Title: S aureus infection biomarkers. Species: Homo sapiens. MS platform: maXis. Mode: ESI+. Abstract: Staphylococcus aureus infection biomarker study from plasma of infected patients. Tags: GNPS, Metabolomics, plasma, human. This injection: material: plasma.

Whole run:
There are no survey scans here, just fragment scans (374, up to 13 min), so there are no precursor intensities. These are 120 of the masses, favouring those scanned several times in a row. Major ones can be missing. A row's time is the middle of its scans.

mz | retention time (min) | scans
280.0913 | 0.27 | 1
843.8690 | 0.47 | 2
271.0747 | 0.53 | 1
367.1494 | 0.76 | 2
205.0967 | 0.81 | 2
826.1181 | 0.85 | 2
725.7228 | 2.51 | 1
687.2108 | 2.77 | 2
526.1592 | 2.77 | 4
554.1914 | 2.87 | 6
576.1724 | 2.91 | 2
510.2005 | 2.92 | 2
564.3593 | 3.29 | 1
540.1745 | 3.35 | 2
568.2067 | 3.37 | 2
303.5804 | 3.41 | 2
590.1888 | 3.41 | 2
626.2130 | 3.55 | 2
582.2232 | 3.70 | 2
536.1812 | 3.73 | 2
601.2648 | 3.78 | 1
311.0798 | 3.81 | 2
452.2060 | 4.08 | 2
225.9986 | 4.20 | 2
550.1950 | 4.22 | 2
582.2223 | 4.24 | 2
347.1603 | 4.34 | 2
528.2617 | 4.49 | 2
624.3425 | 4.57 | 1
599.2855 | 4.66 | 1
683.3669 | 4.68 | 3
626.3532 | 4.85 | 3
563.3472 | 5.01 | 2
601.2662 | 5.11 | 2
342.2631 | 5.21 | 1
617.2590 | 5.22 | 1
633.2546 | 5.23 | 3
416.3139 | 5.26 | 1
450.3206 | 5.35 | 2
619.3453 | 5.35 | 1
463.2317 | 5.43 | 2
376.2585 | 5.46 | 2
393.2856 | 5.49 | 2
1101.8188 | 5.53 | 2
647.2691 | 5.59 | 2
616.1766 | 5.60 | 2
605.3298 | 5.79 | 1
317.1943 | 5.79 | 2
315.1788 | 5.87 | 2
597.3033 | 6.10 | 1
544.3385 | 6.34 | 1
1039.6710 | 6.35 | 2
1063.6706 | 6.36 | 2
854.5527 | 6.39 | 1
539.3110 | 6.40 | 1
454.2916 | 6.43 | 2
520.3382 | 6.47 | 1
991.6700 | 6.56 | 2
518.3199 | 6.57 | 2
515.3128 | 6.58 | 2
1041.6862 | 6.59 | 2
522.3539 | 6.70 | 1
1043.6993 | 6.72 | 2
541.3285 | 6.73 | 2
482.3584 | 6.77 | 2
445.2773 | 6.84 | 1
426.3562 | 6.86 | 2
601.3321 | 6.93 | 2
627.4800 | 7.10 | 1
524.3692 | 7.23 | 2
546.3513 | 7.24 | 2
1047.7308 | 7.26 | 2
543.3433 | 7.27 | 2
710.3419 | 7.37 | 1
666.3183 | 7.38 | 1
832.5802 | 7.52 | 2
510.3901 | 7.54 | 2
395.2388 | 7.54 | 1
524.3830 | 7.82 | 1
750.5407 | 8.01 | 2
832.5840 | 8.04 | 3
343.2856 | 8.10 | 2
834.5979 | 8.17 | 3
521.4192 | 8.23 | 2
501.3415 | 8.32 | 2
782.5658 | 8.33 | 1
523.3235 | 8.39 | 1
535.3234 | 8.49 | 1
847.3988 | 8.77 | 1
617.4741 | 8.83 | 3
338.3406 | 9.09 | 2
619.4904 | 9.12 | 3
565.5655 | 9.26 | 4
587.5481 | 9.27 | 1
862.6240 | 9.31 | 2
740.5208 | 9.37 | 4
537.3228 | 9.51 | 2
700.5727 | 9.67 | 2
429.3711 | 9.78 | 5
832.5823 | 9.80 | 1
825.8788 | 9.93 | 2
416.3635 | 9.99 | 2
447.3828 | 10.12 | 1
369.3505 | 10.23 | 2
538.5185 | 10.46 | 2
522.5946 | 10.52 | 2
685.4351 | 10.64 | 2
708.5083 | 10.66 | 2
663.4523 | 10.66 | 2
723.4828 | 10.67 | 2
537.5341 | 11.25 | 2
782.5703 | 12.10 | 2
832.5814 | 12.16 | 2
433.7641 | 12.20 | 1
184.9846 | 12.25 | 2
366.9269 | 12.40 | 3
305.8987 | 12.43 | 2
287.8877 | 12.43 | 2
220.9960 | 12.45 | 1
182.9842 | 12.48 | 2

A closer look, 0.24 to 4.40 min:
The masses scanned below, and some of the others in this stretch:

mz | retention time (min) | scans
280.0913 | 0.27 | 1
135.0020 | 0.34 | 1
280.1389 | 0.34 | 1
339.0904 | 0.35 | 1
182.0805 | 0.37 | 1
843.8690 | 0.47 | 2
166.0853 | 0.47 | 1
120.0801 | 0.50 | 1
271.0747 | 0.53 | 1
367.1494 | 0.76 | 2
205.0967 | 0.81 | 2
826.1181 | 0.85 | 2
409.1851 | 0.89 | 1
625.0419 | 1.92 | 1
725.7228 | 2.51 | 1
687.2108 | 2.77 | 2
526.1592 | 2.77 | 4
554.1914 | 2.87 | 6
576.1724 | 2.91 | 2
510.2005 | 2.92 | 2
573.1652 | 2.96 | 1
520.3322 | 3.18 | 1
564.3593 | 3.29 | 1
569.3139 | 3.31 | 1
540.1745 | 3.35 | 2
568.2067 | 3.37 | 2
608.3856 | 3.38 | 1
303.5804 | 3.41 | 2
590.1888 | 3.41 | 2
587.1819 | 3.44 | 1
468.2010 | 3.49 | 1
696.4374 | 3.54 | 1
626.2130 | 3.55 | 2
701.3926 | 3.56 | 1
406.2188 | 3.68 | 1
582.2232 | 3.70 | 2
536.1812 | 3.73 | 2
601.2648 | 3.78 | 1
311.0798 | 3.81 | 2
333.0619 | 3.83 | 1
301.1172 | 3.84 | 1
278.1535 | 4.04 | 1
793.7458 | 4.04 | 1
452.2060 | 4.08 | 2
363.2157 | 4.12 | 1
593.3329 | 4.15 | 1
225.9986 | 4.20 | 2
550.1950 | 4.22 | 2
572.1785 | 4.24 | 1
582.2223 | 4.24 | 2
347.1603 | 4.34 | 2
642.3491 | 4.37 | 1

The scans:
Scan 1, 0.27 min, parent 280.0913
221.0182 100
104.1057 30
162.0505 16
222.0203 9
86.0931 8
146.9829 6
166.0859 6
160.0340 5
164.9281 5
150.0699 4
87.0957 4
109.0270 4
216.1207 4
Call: [M+Na]+ of C8H20NO6P, probably Glycero-3-phosphocholine, C[N+](C)(C)CCOP(=O)([O-])OCC(O)CO. (p = 0.83). Class: Glycerophospholipids.
Assigned peaks:
  221.0182: C5H11NaO6P+ (C3H9N lost)
  146.9829: C4H4O4P+
  104.1057: C5H14NO+ choline
Candidates for C8H20NO6P [M+Na]+, with the chance of each:
  Glycero-3-phosphocholine, C[N+](C)(C)CCOP(=O)([O-])OCC(O)CO (0.83)
  beta-glycerylphosphocholine, C[N+](C)(C)CCOP(=O)([O-])OC(CO)CO (0.03)
  other (0.14)

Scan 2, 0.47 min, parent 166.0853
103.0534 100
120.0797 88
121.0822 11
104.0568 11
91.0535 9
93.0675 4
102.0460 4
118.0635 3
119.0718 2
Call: [M+H]+ of C9H11NO2; best candidate, uncertain: Phenylalanine, NC(Cc1ccccc1)C(=O)O. (p = 0.67).
Assigned peaks:
  120.0797: C8H10N+ (CH2O2 lost)
  103.0534: C8H7+ (CH5NO2 lost)
  91.0535: C7H7+ (C2H5NO2 lost)
Candidates for C9H11NO2 [M+H]+, with the chance of each:
  Phenylalanine, NC(Cc1ccccc1)C(=O)O (0.67)
  other (0.33)

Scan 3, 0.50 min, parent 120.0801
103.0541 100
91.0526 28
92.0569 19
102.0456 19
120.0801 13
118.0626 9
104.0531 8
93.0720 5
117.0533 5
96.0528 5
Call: Composition C8H10N+; not identified further. A better scan would help confirm this. (p = 0.93).
Assigned peaks:
  120.0801: C8H10N+ precursor
  103.0541: C8H7+ (NH3 lost)
  102.0456: C8H6+•

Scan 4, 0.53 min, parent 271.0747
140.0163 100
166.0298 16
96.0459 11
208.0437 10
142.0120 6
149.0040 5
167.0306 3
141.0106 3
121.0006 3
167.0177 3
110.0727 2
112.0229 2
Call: [M+H]+ of C11H14N2O4S, probably 3-(Cystein-S-yl)paracetamol, CC(=O)Nc1ccc(O)c(SCC(N)C(=O)O)c1. (p = 0.72). Class: Carboxylic acids and derivatives.
Assigned peaks:
  149.0040: C8H5OS+
  142.0120: C5H4NO4+
  140.0163: C6H6NOS+
Candidates for C11H14N2O4S [M+H]+, with the chance of each:
  3-(Cystein-S-yl)paracetamol, CC(=O)Nc1ccc(O)c(SCC(N)C(=O)O)c1 (0.72)
  CC(=O)Nc1ccc(O)cc1SCC(N)C(=O)O (0.04)
  other (0.24)

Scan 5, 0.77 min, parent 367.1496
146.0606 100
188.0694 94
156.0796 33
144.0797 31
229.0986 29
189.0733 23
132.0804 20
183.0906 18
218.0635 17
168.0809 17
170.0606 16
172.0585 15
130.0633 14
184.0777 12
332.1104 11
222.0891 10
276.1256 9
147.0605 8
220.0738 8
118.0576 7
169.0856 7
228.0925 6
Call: [M+H]+ of C17H22N2O7; best candidate, uncertain: 1-beta-D-Glucopyranosyl-L-tryptophan, NC(Cc1cn(C2OC(CO)C(O)C(O)C2O)c2ccccc12)C(=O)O. (p = 0.69).
Assigned peaks:
  332.1104: C17H18NO6+ (H2O + NH3 lost)
  222.0891: C15H12NO+
  220.0738: C15H10NO+
  218.0635: C8H12NO6+
  188.0694: C11H10NO2+
  183.0906: C12H11N2+
  172.0585: C7H10NO4+
  156.0796: C11H10N+
  144.0797: C10H10N+
  132.0804: C9H10N+
Candidates for C17H22N2O7 [M+H]+, with the chance of each:
  1-beta-D-Glucopyranosyl-L-tryptophan, NC(Cc1cn(C2OC(CO)C(O)C(O)C2O)c2ccccc12)C(=O)O (0.69)
  Tryptophan 2-C-mannoside, NC(Cc1c(C2OC(CO)C(O)C(O)C2O)[nH]c2ccccc12)C(=O)O (0.09)
  other (0.22)

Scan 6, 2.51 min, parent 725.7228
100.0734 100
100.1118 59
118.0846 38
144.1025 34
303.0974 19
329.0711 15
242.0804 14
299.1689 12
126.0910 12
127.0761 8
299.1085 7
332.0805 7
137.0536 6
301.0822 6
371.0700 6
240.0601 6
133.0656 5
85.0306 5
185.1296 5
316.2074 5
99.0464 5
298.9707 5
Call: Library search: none. No confident formula. By mass alone: 126.0910 C7H12NO+, 100.1118 C6H14N+.

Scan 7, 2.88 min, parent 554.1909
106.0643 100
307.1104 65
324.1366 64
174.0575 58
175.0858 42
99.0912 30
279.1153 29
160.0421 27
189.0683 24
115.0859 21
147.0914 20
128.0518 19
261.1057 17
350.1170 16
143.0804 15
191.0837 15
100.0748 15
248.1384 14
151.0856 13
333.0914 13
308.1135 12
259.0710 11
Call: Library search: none. No confident formula. By mass alone: 143.0804 C6H11N2O2+, 115.0859 C5H11N2O+, 106.0643 C7H8N+, 99.0912 C5H11N2+.

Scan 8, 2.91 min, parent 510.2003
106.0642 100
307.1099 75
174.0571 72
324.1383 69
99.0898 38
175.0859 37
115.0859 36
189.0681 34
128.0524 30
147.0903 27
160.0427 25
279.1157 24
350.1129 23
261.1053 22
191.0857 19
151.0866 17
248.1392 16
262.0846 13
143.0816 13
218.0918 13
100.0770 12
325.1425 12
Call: Reads as calcium adduct ion (CaC18H38N4O8S+). (p = 0.54)

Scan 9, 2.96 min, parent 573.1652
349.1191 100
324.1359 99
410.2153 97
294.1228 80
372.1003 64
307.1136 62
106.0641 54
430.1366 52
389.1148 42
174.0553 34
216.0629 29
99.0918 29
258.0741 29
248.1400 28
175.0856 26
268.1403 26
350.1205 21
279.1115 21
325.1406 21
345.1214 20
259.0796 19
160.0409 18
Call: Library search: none. No confident formula. By mass alone: 106.0641 C7H8N+, 99.0918 C5H11N2+.

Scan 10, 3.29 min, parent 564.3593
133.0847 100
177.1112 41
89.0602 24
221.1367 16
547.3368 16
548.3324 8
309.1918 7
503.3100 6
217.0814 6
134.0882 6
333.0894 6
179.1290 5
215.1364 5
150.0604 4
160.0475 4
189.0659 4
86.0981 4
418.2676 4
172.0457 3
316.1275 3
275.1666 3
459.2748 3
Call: [M+NH4]+ of C24H50O13, probably dodecaethylene glycol, OCCOCCOCCOCCOCCOCCOCCOCCOCCOCCOCCOCCO. (p = 0.78). Class: Organooxygen compounds.
Assigned peaks:
  221.1367: C10H21O5+
  177.1112: C8H17O4+
  133.0847: C6H13O3+
  89.0602: C4H9O2+
Candidates for C24H50O13 [M+NH4]+, with the chance of each:
  dodecaethylene glycol, OCCOCCOCCOCCOCCOCCOCCOCCOCCOCCOCCOCCO (0.78)
  OCCOCCOCCOCCOCCOCCCCOCCOCCOCCOCCOCCOO (0.03)
  other (0.19)

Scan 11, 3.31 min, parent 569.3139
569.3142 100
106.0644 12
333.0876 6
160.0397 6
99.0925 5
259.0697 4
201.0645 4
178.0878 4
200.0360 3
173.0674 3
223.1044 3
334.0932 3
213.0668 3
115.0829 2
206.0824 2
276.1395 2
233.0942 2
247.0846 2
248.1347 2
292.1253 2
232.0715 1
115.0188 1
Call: Appears at about the same time as scan 10, and together they fit one molecule, C24H50O13, as [M+NH4]+ there and [M+Na]+ here. The ion is then C24H50NaO13+.

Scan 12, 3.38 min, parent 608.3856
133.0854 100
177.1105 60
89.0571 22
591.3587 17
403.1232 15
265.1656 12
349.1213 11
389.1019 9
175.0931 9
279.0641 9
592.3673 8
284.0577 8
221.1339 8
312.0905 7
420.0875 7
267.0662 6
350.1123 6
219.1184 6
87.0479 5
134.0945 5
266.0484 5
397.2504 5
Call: [M+NH4]+ of C26H54O14, probably HO-PEG13-OH, OCCOCCOCCOCCOCCOCCOCCOCCOCCOCCOCCOCCOCCO. (p = 0.85). Class: Organooxygen compounds.
Assigned peaks:
  312.0905: C10H18NO10+
  266.0484: C8H12NO9+
  265.1656: C15H23NO3+•
  177.1105: C8H17O4+
  133.0854: C6H13O3+
Candidates for C26H54O14 [M+NH4]+, with the chance of each:
  HO-PEG13-OH, OCCOCCOCCOCCOCCOCCOCCOCCOCCOCCOCCOCCOCCO (0.85)
  other (0.15)

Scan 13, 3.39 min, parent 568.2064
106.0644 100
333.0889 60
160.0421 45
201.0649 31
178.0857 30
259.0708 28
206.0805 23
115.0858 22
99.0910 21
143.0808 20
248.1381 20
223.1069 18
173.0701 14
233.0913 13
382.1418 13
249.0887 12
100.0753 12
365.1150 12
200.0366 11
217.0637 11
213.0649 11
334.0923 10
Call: Ion formula probably C24H34N5O9S+. (p = 0.55).
Assigned peaks:
  382.1418: C17H24N3O5S+
  365.1150: C17H21N2O5S+
  333.0889: C16H17N2O4S+
  259.0708: C13H11N2O4+
  248.1381: C13H18N3O2+
  233.0913: C12H13N2O3+
  223.1069: C11H15N2O3+
  206.0805: C11H12NO3+
  200.0366: C8H10NO3S+
  178.0857: C10H12NO2+
  173.0701: C10H9N2O+
  160.0421: C6H10NO2S+
  143.0808: C6H11N2O2+
  115.0858: C5H11N2O+
  106.0644: C7H8N+
  100.0753: C5H10NO+
  99.0910: C5H11N2+

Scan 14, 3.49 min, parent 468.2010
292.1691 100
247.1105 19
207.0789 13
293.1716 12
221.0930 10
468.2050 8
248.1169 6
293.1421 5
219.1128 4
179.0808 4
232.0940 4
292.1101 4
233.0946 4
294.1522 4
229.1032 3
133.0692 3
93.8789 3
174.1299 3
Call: Ion formula probably C26H30NO7+. (p = 0.80).
Assigned peaks:
  292.1691: C20H22NO+
  247.1105: C18H15O+
  207.0789: C15H11O+

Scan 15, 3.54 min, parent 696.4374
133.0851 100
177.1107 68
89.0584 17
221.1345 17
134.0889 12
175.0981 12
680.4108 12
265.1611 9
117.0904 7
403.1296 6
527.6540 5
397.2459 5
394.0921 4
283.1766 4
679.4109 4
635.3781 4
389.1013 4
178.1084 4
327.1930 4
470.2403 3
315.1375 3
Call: [M+NH4]+ of C30H62O16; best candidate, uncertain: HO-PEG15-OH, OCCOCCOCCOCCOCCOCCOCCOCCOCCOCCOCCOCCOCCOCCOCCO. (p = 0.69). Class: Organooxygen compounds.
Assigned peaks:
  679.4109: C30H63O16+ (NH3 lost)
  635.3781: C28H59O15+ (C2H7NO lost)
  177.1107: C8H17O4+
  175.0981: C11H13NO+•
  133.0851: C6H13O3+
  117.0904: C6H13O2+
  89.0584: C4H9O2+
Candidates for C30H62O16 [M+NH4]+, with the chance of each:
  HO-PEG15-OH, OCCOCCOCCOCCOCCOCCOCCOCCOCCOCCOCCOCCOCCOCCOCCO (0.69)
  other (0.31)

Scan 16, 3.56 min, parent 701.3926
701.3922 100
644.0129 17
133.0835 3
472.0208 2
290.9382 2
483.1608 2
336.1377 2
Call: Comes out with scan 15, and together they fit one molecule, C30H62O16, as [M+NH4]+ there and [M+Na]+ here. That would make the ion C30H62NaO16+.

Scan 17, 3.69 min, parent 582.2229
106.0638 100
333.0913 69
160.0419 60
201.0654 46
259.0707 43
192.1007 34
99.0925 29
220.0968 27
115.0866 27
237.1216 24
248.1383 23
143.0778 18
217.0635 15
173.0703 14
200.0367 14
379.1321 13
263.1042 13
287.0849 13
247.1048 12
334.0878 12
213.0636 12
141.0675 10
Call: Likely formula C25H35N5O9S ([M+H]+, ion C25H36N5O9S+). (p = 0.75).
Assigned peaks:
  333.0913: C12H17N2O9+
  259.0707: C13H11N2O4+
  248.1383: C13H18N3O2+
  237.1216: C12H17N2O3+
  201.0654: C11H9N2O2+
  200.0367: C8H10NO3S+
  192.1007: C11H14NO2+
  173.0703: C10H9N2O+
  160.0419: C6H10NO2S+
  115.0866: C5H11N2O+
  106.0638: C7H8N+
Candidates for C25H35N5O9S [M+H]+, with the chance of each:
  CCOC(=O)C(NC(=O)C(NC(=O)NCCN(CC)C(=O)C(=O)O)c1ccccc1)C1NC(C(=O)O)C(C)(C)S1 (in silico) (0.15)
  other (0.85)

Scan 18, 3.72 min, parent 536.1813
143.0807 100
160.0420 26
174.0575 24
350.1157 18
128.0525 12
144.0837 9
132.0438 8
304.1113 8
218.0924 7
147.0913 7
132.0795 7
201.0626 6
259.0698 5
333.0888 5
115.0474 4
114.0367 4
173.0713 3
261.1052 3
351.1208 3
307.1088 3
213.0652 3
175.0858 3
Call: Tentatively CCN1CCN(C(=O)NC(C(=O)NC(C(=O)O)C2NC(C(=O)O)C(C)(C)S2)c2ccccc2)C(=O)C1=O or a related isomer (C23H29N5O8S, [M+H]+). (p = 0.69). Class: Carboxylic acids and derivatives.
Assigned peaks:
  350.1157: C16H20N3O4S+
  333.0888: C16H17N2O4S+
  174.0575: C7H12NO2S+
  160.0420: C6H10NO2S+
  147.0913: C9H11N2+
  143.0807: C6H11N2O2+
  132.0795: C9H10N+
  132.0438: C8H6NO+
  128.0525: C6H10NS+

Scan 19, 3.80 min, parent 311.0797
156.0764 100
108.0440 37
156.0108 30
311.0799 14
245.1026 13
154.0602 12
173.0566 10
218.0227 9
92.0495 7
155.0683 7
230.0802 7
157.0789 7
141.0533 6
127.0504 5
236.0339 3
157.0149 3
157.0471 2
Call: [M+H]+ of C12H14N4O4S, probably Sulfadimethoxine, COc1cc(NS(=O)(=O)c2ccc(N)cc2)nc(OC)n1. (p = 0.79). Class: Benzene and substituted derivatives.
Assigned peaks:
  311.0799: C12H15N4O4S+ precursor
  245.1026: C12H13N4O2+ (H2O2S lost)
  218.0227: C6H8N3O4S+ (C6H7N lost)
  173.0566: C9H7N3O+•
  156.0764: C6H10N3O2+
  156.0108: C6H6NO2S+
  154.0602: C6H8N3O2+
  141.0533: C7H9O3+
  127.0504: C5H7N2O2+
  108.0440: C6H6NO+
  92.0495: C6H6N+
Candidates for C12H14N4O4S [M+H]+, with the chance of each:
  Sulfadimethoxine, COc1cc(NS(=O)(=O)c2ccc(N)cc2)nc(OC)n1 (0.79)
  sulphamoprine, COc1cc(OC)nc(NS(=O)(=O)c2ccc(N)cc2)n1 (0.09)
  Sulfadoxine, COc1ncnc(NS(=O)(=O)c2ccc(N)cc2)c1OC (0.05)
  other (0.07)

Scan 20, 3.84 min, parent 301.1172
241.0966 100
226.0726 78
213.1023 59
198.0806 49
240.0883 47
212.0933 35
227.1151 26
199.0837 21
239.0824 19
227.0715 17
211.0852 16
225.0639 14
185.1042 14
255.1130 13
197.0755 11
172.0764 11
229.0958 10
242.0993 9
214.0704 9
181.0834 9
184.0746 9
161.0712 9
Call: Likely formula C16H16N2O4 ([M+H]+, ion C16H17N2O4+). (p = 0.74).
Assigned peaks:
  241.0966: C14H13N2O2+ (C2H4O2 lost)
  240.0883: C14H12N2O2+•
  229.0958: C13H13N2O2+ (C3H4O2 lost)
  226.0726: C13H10N2O2+•
  225.0639: C13H9N2O2+ (C3H8O2 lost)
  212.0933: C13H12N2O+•
  211.0852: C13H11N2O+ (C3H6O3 lost)

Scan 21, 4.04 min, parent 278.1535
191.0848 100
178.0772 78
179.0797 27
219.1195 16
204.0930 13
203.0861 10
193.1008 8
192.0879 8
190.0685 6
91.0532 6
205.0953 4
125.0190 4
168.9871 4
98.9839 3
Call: Ion formula probably C19H20NO+. (p = 0.76).
Assigned peaks:
  204.0930: C16H12+•
  193.1008: C15H13+ (C4H7NO lost)
  191.0848: C15H11+ (C4H9NO lost)
  178.0772: C14H10+•
  91.0532: C7H7+

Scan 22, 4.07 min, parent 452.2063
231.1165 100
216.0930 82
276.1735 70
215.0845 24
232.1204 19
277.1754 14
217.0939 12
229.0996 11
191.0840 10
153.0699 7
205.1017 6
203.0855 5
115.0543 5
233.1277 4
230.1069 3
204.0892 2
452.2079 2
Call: [M+H]+ of C26H29NO6; best candidate, uncertain: C[N+](C)(CCC=C1c2ccccc2C=Cc2ccccc21)C1OC(C(=O)[O-])C(O)C(O)C1O. (p = 0.61).
Assigned peaks:
  452.2079: C26H30NO6+ precursor
  276.1735: C20H22N+
  231.1165: C18H15+
  229.0996: C18H13+
  216.0930: C17H12+•
  215.0845: C17H11+
  203.0855: C16H11+
  191.0840: C15H11+
  153.0699: C12H9+
  115.0543: C9H7+
Candidates for C26H29NO6 [M+H]+, with the chance of each:
  C[N+](C)(CCC=C1c2ccccc2C=Cc2ccccc21)C1OC(C(=O)[O-])C(O)C(O)C1O (0.61)
  other (0.39)

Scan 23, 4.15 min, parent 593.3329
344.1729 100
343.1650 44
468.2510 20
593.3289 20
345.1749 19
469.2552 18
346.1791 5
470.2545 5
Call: Likely formula C33H44N4O6 ([M+H]+, ion C33H45N4O6+). (p = 0.74). Class: Tetrapyrroles and derivatives.
Assigned peaks:
  593.3289: C33H45N4O6+ precursor
  469.2552: C28H37O6+
  468.2510: C31H34NO3+
  344.1729: C22H22N3O+
  343.1650: C19H23N2O4+
Candidates for C33H44N4O6 [M+H]+, with the chance of each:
  CCC1=C(C)C(Cc2[nH]c(C=C3N=C(CC4NC(=O)C(C)C4CC)C(C)=C3CCC(=O)O)c(CCC(=O)O)c2C)NC1=O (in silico) (0.16)
  other (0.84)

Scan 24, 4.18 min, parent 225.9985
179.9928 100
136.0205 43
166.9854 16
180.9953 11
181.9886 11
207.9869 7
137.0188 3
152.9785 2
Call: [M+H]+ of C9H7NO2S2, probably 2-(1,3-benzothiazol-2-ylsulfanyl)acetic acid, O=C(O)CSc1nc2ccccc2s1. (p = 0.74). Class: Benzothiazoles.
Assigned peaks:
  207.9869: C9H6NOS2+ (H2O lost)
  179.9928: C8H6NS2+ (CH2O2 lost)
  166.9854: C7H5NS2+•
  136.0205: C7H6NS+ (C2H2O2S lost)
Candidates for C9H7NO2S2 [M+H]+, with the chance of each:
  2-(1,3-benzothiazol-2-ylsulfanyl)acetic acid, O=C(O)CSc1nc2ccccc2s1 (0.74)
  other (0.26)

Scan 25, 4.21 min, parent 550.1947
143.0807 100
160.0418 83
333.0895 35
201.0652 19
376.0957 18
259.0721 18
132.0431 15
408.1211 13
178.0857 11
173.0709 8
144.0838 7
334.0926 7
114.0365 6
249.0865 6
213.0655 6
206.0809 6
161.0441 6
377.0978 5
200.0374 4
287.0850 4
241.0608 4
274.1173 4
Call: Tentatively CCN1CCN(C(=O)NC(C(=O)NC(C(=O)OC)C2NC(C(=O)O)C(C)(C)S2)c2ccccc2)C(=O)C1=O or a related isomer (C24H31N5O8S, [M+H]+). (p = 0.64). Class: Carboxylic acids and derivatives.
Assigned peaks:
  408.1211: C18H22N3O6S+
  249.0865: C12H13N2O4+
  206.0809: C11H12NO3+
  201.0652: C11H9N2O2+
  178.0857: C10H12NO2+
  173.0709: C10H9N2O+
  160.0418: C6H10NO2S+
  143.0807: C6H11N2O2+
  132.0431: C8H6NO+
  114.0365: C5H8NS+

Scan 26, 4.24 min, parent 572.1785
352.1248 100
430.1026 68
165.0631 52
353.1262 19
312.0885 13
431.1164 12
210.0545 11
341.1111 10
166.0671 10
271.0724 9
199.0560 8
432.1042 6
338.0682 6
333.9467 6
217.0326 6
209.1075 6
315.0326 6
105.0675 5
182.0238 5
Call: Elutes with scan 25, and the two masses fit one molecule, C24H31N5O8S, as [M+H]+ there and [M+Na]+ here. Tentatively CCN1CCN(C(=O)NC(C(=O)NC(C(=O)OC)C2NC(C(=O)O)C(C)(C)S2)c2ccccc2)C(=O)C1=O or a related isomer (C24H31N5O8S, [M+Na]+). (p = 0.53).
Assigned peaks:
  209.1075: C9H18N2NaS+
  182.0238: C6H9NNaO2S+
  165.0631: C6H10N2NaO2+

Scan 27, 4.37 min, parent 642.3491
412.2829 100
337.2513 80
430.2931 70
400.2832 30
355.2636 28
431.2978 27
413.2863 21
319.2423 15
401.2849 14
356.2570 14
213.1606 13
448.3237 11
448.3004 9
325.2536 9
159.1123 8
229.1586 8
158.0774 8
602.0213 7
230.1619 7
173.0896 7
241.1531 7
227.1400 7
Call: Tentatively CC(CCC(=O)NCC(=O)O)C1CCC2C3C(O)CC4CC(OC5OC(C(=O)O)C(O)C(O)C5O)CCC4(C)C3CC(O)C12C or a related isomer (C32H51NO12, [M+H]+). (p = 0.52). Class: Steroids and steroid derivatives.
Assigned peaks:
  448.3237: C23H46NO7+
  430.2931: C26H40NO4+
  412.2829: C26H38NO3+
  400.2832: C25H38NO3+
  356.2570: C23H34NO2+
  337.2513: C24H33O+
  229.1586: C16H21O+
Candidates for C32H51NO12 [M+H]+, with the chance of each:
  CC(CCC(=O)NCC(=O)O)C1CCC2C3C(O)CC4CC(OC5OC(C(=O)O)C(O)C(O)C5O)CCC4(C)C3CC(O)C12C (0.37)
  CC(CCC(=O)NCC(=O)O)C1CCC2C3C(O)CC4CC(O)CCC4(C)C3CC(OC3OC(C(=O)O)C(O)C(O)C3O)C12C (in silico) (0.04)
  CC(CCC(=O)NCC(=O)O)C1CCC2C3CCC4CC(OC5OC(C(=O)O)C(O)C(O)C5O)CC(O)C4(C)C3CC(O)C12C (0.04)
  other (0.55)

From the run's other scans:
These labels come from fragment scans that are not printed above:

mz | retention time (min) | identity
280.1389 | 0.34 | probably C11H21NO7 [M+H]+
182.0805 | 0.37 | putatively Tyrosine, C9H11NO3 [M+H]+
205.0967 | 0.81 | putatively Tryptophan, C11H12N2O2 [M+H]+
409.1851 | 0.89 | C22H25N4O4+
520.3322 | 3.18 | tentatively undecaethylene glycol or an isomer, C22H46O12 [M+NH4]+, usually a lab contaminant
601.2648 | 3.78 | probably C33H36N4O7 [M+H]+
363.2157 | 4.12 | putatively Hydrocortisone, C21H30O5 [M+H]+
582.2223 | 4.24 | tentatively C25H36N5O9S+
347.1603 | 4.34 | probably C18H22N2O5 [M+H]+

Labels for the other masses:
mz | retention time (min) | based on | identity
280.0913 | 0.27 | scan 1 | likely Glycero-3-phosphocholine, C8H20NO6P [M+Na]+
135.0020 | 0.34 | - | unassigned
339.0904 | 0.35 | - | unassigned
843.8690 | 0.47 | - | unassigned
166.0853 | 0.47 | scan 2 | tentatively Phenylalanine, C9H11NO2 [M+H]+
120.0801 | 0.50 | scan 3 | probably C8H10N+
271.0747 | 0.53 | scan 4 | likely 3-(Cystein-S-yl)paracetamol, C11H14N2O4S [M+H]+
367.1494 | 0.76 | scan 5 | tentatively 1-beta-D-Glucopyranosyl-L-tryptophan, C17H22N2O7 [M+H]+
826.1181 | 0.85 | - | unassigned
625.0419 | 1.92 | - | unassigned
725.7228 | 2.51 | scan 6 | unassigned
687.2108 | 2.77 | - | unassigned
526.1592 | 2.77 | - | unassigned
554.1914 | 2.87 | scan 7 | unassigned
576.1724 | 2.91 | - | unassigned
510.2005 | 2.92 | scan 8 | probably a calcium adduct ion
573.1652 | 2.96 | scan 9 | unassigned
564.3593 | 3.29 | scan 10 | likely dodecaethylene glycol, C24H50O13 [M+NH4]+, usually a lab contaminant
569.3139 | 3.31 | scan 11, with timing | probably [M+Na]+ of the molecule that gives 564.3593 (likely dodecaethylene glycol), usually a lab contaminant
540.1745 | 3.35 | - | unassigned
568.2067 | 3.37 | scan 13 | tentatively C24H34N5O9S+
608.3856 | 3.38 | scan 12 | likely HO-PEG13-OH, C26H54O14 [M+NH4]+, usually a lab contaminant
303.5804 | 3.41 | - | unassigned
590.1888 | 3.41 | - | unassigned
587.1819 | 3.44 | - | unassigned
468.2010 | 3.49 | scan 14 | tentatively C26H30NO7+
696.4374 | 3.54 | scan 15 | tentatively HO-PEG15-OH, C30H62O16 [M+NH4]+, usually a lab contaminant
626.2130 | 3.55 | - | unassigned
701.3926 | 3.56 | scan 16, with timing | probably [M+Na]+ of the molecule that gives 696.4374 (tentatively HO-PEG15-OH), usually a lab contaminant
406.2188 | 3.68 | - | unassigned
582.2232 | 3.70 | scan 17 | probably C25H35N5O9S [M+H]+
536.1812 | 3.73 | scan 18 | tentatively CCN1CCN(C(=O)NC(C(=O)NC(C(=O)O)C2NC(C(=O)O)C(C)(C)S2)c2ccccc2)C(=O)C1=O or an isomer, C23H29N5O8S [M+H]+
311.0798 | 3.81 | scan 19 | likely Sulfadimethoxine, C12H14N4O4S [M+H]+, often an added standard
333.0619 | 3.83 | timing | probably [M+Na]+ of the molecule that gives 311.0798 (likely Sulfadimethoxine), often an added standard
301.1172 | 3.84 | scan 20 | probably C16H16N2O4 [M+H]+
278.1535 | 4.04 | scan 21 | tentatively C19H20NO+
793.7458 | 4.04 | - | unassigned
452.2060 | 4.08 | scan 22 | tentatively C[N+](C)(CCC=C1c2ccccc2C=Cc2ccccc21)C1OC(C(=O)[O-])C(O)C(O)C1O, C26H29NO6 [M+H]+
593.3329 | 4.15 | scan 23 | probably C33H44N4O6 [M+H]+
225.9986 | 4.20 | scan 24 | likely 2-(1,3-benzothiazol-2-ylsulfanyl)acetic acid, C9H7NO2S2 [M+H]+, usually a lab contaminant
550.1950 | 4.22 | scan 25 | tentatively CCN1CCN(C(=O)NC(C(=O)NC(C(=O)OC)C2NC(C(=O)O)C(C)(C)S2)c2ccccc2)C(=O)C1=O or an isomer, C24H31N5O8S [M+H]+
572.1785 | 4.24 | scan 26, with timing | probably [M+Na]+ of the molecule that gives 550.1950 (C24H31N5O8S)
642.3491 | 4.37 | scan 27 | tentatively CC(CCC(=O)NCC(=O)O)C1CCC2C3C(O)CC4CC(OC5OC(C(=O)O)C(O)C(O)C5O)CCC4(C)C3CC(O)C12C or an isomer, C32H51NO12 [M+H]+

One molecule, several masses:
- At 3.29 min, 2 masses probably come from one molecule, likely dodecaethylene glycol (C24H50O13), usually a lab contaminant: 564.3593 [M+NH4]+ and 569.3139 [M+Na]+.
- At 3.54 min, 2 masses probably come from one molecule, tentatively HO-PEG15-OH (C30H62O16), usually a lab contaminant: 696.4374 [M+NH4]+ and 701.3926 [M+Na]+.
- At 3.81 min, 2 masses probably come from one molecule, likely Sulfadimethoxine (C12H14N4O4S), often an added standard: 311.0798 [M+H]+ and 333.0619 [M+Na]+.
- At 4.22 min, 2 masses probably come from one molecule, tentatively CCN1CCN(C(=O)NC(C(=O)NC(C(=O)OC)C2NC(C(=O)O)C(C)(C)S2)c2ccccc2)C(=O)C1=O or an isomer (C24H31N5O8S): 550.1950 [M+H]+ and 572.1785 [M+Na]+.